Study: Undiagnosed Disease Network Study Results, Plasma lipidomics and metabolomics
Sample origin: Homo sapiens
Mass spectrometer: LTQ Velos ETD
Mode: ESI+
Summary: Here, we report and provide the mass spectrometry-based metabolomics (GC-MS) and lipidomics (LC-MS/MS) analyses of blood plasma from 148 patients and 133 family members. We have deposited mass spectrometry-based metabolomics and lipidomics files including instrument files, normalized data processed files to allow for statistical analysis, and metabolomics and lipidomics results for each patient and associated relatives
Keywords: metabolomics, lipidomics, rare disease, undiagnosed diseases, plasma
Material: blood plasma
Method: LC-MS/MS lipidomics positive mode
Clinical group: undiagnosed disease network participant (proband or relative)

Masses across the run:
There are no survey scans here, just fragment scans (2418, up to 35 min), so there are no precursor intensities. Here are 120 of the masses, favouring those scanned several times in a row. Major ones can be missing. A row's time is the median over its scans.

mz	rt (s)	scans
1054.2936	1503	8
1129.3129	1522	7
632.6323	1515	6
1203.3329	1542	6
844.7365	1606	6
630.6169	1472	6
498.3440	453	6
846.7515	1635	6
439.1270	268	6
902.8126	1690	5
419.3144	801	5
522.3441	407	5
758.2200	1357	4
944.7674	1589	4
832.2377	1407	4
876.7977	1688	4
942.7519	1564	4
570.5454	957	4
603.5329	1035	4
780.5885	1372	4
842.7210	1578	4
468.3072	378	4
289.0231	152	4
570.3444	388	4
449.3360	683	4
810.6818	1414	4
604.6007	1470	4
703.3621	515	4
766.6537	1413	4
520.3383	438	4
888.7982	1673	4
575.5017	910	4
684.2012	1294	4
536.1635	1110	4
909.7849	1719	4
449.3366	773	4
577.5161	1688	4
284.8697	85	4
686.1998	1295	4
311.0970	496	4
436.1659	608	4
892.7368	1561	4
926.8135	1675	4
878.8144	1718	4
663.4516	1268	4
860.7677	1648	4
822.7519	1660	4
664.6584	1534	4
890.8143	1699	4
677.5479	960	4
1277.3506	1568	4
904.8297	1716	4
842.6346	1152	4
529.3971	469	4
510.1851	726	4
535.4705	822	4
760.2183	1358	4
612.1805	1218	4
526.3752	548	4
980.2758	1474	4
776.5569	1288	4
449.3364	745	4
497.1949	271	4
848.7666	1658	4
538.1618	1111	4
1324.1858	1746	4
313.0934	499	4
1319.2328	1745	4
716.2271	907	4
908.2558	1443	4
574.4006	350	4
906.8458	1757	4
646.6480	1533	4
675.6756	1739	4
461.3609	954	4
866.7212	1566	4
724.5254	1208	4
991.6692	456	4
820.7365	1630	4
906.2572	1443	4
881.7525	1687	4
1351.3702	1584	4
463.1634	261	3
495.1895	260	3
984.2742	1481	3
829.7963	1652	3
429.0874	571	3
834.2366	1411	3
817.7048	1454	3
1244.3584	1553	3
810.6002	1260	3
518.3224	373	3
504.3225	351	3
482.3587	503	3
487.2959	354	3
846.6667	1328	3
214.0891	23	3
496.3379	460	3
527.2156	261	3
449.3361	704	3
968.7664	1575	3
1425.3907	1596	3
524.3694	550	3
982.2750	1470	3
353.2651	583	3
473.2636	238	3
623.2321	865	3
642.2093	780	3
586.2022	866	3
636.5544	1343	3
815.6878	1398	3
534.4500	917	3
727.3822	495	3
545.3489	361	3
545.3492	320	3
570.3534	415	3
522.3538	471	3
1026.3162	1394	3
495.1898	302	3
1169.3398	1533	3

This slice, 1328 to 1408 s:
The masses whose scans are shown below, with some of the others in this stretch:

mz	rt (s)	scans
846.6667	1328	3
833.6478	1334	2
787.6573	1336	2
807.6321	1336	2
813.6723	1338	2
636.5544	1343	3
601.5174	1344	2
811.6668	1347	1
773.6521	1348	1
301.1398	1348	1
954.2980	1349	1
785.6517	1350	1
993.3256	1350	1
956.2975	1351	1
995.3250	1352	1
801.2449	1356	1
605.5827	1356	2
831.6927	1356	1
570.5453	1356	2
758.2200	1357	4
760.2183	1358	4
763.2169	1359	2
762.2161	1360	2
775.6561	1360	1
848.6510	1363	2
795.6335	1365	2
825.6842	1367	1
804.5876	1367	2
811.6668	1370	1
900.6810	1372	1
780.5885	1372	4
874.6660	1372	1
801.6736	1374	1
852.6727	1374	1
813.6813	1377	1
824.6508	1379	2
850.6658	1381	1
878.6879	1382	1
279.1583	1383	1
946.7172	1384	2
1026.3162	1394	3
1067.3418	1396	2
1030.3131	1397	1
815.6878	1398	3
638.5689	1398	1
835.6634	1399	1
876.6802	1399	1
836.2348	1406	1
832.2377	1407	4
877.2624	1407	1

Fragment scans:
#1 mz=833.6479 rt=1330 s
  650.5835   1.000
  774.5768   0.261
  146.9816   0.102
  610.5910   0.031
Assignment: Ion C47H91N2NaO6P+, likely [M+Na]+ of C47H91N2O6P; structure open. Class: Sphingolipids.

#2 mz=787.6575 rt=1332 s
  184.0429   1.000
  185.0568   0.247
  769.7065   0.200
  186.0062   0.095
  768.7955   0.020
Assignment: Best ion formula, uncertain: C45H90N2O6P+. What was isolated is the M+2 isotope of that ion.

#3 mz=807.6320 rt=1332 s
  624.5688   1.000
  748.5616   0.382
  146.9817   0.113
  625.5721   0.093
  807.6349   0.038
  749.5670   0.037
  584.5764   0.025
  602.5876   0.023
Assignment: Tentatively the lipid SM 40:2;O2 (C45H89N2O6P, [M+Na]+).

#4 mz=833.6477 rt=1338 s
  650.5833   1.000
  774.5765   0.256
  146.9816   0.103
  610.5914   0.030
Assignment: Ion C47H91N2NaO6P+, likely [M+Na]+ of C47H91N2O6P; structure open. Class: Sphingolipids.

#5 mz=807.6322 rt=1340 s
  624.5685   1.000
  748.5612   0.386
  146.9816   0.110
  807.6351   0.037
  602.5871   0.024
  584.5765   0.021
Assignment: Tentatively the lipid SM 40:2;O2 (C45H89N2O6P, [M+Na]+).

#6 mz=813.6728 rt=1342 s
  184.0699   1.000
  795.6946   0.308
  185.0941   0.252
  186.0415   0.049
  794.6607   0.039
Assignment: Best ion formula, uncertain: C47H92N2O6P+. What was isolated is the M+2 isotope of that ion.

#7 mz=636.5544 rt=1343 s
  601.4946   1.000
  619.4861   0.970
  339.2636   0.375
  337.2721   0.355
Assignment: Best ion formula, uncertain: C39H74NO5+. A better scan would help confirm this. Some main peaks are unassigned, so the spectrum may be mixed.

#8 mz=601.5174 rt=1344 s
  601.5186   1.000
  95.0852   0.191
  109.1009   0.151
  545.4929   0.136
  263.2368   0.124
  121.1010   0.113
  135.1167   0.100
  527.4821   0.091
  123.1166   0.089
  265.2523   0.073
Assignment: Best ion formula, uncertain: C39H69O4+.

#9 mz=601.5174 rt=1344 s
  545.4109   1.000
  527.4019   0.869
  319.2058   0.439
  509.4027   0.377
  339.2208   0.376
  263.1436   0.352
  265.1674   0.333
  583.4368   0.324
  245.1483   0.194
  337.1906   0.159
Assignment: Best ion formula, uncertain: C39H69O4+. Some main peaks are unassigned, so the spectrum may be mixed.

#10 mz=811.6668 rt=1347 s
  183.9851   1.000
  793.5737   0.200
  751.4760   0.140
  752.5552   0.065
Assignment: Ion formula C47H92N2O6P+; adduct and structure open. A better scan would help confirm this. Some main peaks are unassigned, so the spectrum may be mixed.

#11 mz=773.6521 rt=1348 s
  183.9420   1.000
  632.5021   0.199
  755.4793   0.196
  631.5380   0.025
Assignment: Best ion formula, uncertain: C44H90N2O6P+. A better scan would help confirm this. Some main peaks are unassigned, so the spectrum may be mixed.

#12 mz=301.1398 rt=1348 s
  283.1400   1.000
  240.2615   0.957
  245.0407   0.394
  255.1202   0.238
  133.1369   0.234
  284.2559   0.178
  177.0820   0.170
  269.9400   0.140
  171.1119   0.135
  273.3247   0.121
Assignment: Ion formula C16H22NaO4+; adduct and structure open. This ion alone may not settle the call.

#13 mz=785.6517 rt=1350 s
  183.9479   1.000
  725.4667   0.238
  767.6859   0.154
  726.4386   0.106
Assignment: Best ion formula, uncertain: C45H90N2O6P+. Some main peaks are unassigned, so the spectrum may be mixed.

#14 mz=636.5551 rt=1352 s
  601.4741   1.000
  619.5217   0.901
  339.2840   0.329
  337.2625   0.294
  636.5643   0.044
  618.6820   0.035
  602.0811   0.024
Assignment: Best ion formula, uncertain: C39H74NO5+. Some main peaks are unassigned, so the spectrum may be mixed.

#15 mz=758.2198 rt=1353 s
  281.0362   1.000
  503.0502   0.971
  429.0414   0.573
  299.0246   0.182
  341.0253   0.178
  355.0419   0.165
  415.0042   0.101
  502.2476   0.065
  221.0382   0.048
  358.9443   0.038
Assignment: Likely siloxane background ion. A better scan would help confirm this.

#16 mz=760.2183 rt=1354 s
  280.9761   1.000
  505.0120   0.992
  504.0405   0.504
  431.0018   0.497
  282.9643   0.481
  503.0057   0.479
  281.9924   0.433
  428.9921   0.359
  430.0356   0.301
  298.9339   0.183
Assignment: Likely siloxane background ion. A better scan would help confirm this.

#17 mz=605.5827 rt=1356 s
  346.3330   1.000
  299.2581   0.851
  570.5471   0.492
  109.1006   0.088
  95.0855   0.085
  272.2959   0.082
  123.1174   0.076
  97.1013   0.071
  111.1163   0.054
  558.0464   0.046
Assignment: Losses from the precursor: H2O + NH3 to 570.5471. Small ions: 111.1163 C8H15+, 109.1006 C8H13+, 97.1013 C7H13+, 95.0855 C7H11+.

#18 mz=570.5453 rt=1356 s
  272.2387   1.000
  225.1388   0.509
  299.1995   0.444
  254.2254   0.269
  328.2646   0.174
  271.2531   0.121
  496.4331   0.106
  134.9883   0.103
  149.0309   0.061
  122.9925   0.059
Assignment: Best ion formula, uncertain: C35H72NO4+. A better scan would help confirm this.

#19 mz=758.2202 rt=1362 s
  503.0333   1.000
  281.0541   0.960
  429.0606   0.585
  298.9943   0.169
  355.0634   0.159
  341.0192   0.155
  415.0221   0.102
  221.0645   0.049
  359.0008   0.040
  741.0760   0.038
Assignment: Likely siloxane background ion. A better scan would help confirm this.

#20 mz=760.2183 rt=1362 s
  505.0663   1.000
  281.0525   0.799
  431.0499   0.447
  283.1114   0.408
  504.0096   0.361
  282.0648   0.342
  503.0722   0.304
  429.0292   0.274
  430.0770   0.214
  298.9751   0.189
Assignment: Likely siloxane background ion. A better scan would help confirm this.

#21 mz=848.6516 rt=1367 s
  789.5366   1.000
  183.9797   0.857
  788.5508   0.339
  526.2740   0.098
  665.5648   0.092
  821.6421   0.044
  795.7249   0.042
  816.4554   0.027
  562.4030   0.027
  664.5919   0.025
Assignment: Best ion formula, uncertain: C50H91NO7P+. A better scan would help confirm this. Some main peaks are unassigned, so the spectrum may be mixed.

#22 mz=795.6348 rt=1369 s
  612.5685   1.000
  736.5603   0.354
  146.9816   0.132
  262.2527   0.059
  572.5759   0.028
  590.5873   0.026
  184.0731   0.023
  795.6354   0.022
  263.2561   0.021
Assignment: Ion C44H89N2NaO6P+, likely [M+Na]+ of C44H89N2O6P; structure open. Class: Sphingolipids.

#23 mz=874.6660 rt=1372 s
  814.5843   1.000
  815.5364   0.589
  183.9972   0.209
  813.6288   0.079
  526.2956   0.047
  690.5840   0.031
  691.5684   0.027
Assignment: Best ion formula, uncertain: C52H93NO7P+. A better scan would help confirm this.

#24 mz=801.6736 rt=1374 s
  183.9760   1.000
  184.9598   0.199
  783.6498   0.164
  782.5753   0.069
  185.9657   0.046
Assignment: Best ion formula, uncertain: C46H92N2O6P+. What was isolated is the M+2 isotope of that ion.

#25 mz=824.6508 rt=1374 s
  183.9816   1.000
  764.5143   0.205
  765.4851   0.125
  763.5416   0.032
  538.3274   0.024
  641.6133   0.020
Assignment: Best ion formula, uncertain: C48H91NO7P+. A better scan would help confirm this. Some main peaks are unassigned, so the spectrum may be mixed.

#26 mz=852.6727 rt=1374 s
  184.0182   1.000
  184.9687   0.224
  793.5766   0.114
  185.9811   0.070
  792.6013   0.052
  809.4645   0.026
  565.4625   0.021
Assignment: Best ion formula, uncertain: C50H93NO7P+. What was isolated is the M+2 isotope of that ion.

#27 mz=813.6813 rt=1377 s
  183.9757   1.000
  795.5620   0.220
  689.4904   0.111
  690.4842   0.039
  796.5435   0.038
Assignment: Best ion formula, uncertain: C47H94N2O6P+. A better scan would help confirm this.

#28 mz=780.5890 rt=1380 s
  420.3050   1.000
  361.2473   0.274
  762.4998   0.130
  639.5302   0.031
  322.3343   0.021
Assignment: Best ion formula, uncertain: C45H83NO7P+. A better scan would help confirm this.

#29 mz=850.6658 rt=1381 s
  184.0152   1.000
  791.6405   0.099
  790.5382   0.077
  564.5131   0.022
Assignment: Tentatively the lipid PC 42:3 (C50H94NO8P, [M+H-H2O]+).

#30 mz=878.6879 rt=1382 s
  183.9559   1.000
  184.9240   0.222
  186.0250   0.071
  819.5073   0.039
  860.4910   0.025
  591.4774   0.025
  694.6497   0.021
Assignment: Best ion formula, uncertain: C52H95NO7P+. What was isolated is the M+2 isotope of that ion.

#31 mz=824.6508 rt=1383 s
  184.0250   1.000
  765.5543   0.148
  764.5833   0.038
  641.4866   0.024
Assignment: Best ion formula, uncertain: C48H91NO7P+.

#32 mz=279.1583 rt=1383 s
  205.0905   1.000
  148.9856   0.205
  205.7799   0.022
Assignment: Best ion formula, uncertain: C16H23O4+. Some main peaks are unassigned, so the spectrum may be mixed.

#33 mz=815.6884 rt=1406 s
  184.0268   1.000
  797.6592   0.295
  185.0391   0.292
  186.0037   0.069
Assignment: Best ion formula, uncertain: C47H94N2O6P+. What was isolated is the M+2 isotope of that ion.

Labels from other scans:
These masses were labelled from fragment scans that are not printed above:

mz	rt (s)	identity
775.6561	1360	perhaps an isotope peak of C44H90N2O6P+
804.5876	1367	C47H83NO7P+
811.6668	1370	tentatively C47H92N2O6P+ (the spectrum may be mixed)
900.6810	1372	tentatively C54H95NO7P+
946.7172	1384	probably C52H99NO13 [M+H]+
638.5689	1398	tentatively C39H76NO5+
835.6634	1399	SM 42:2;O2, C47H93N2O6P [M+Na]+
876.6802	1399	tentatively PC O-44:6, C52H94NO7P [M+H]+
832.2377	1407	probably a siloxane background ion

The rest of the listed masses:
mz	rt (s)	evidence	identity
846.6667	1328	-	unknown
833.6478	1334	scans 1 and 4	probably C47H91N2O6P [M+Na]+
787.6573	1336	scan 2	perhaps an isotope peak of C45H90N2O6P+
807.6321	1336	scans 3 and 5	tentatively SM 40:2;O2, C45H89N2O6P [M+Na]+
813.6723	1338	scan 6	perhaps an isotope peak of C47H92N2O6P+
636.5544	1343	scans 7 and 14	tentatively C39H74NO5+ (the spectrum may be mixed)
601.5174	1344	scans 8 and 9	tentatively C39H69O4+
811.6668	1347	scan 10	probably C47H92N2O6P+ (the spectrum may be mixed)
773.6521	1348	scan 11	tentatively C44H90N2O6P+ (the spectrum may be mixed)
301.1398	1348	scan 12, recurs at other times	probably C16H22NaO4+ (perhaps background, or a peak's tail)
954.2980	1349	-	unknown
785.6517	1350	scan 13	tentatively C45H90N2O6P+ (the spectrum may be mixed)
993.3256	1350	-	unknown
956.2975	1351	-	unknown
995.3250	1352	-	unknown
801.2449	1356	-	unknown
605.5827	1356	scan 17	unknown
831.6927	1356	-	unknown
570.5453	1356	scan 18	tentatively C35H72NO4+
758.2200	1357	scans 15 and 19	probably a siloxane background ion
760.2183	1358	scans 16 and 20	probably a siloxane background ion
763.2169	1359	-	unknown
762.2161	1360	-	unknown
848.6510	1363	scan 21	tentatively C50H91NO7P+ (the spectrum may be mixed)
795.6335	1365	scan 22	probably C44H89N2O6P [M+Na]+
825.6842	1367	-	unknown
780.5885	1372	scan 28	tentatively C45H83NO7P+
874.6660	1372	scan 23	tentatively C52H93NO7P+
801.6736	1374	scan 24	perhaps an isotope peak of C46H92N2O6P+
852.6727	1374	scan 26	perhaps an isotope peak of C50H93NO7P+
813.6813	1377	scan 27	tentatively C47H94N2O6P+
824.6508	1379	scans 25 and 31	tentatively C48H91NO7P+ (the spectrum may be mixed)
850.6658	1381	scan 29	tentatively PC 42:3, C50H94NO8P [M+H-H2O]+
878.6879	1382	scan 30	perhaps an isotope peak of C52H95NO7P+
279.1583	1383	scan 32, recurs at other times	tentatively C16H23O4+ (the spectrum may be mixed) (perhaps background, or a peak's tail)
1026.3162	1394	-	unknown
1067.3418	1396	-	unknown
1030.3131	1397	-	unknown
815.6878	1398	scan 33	perhaps an isotope peak of C47H94N2O6P+
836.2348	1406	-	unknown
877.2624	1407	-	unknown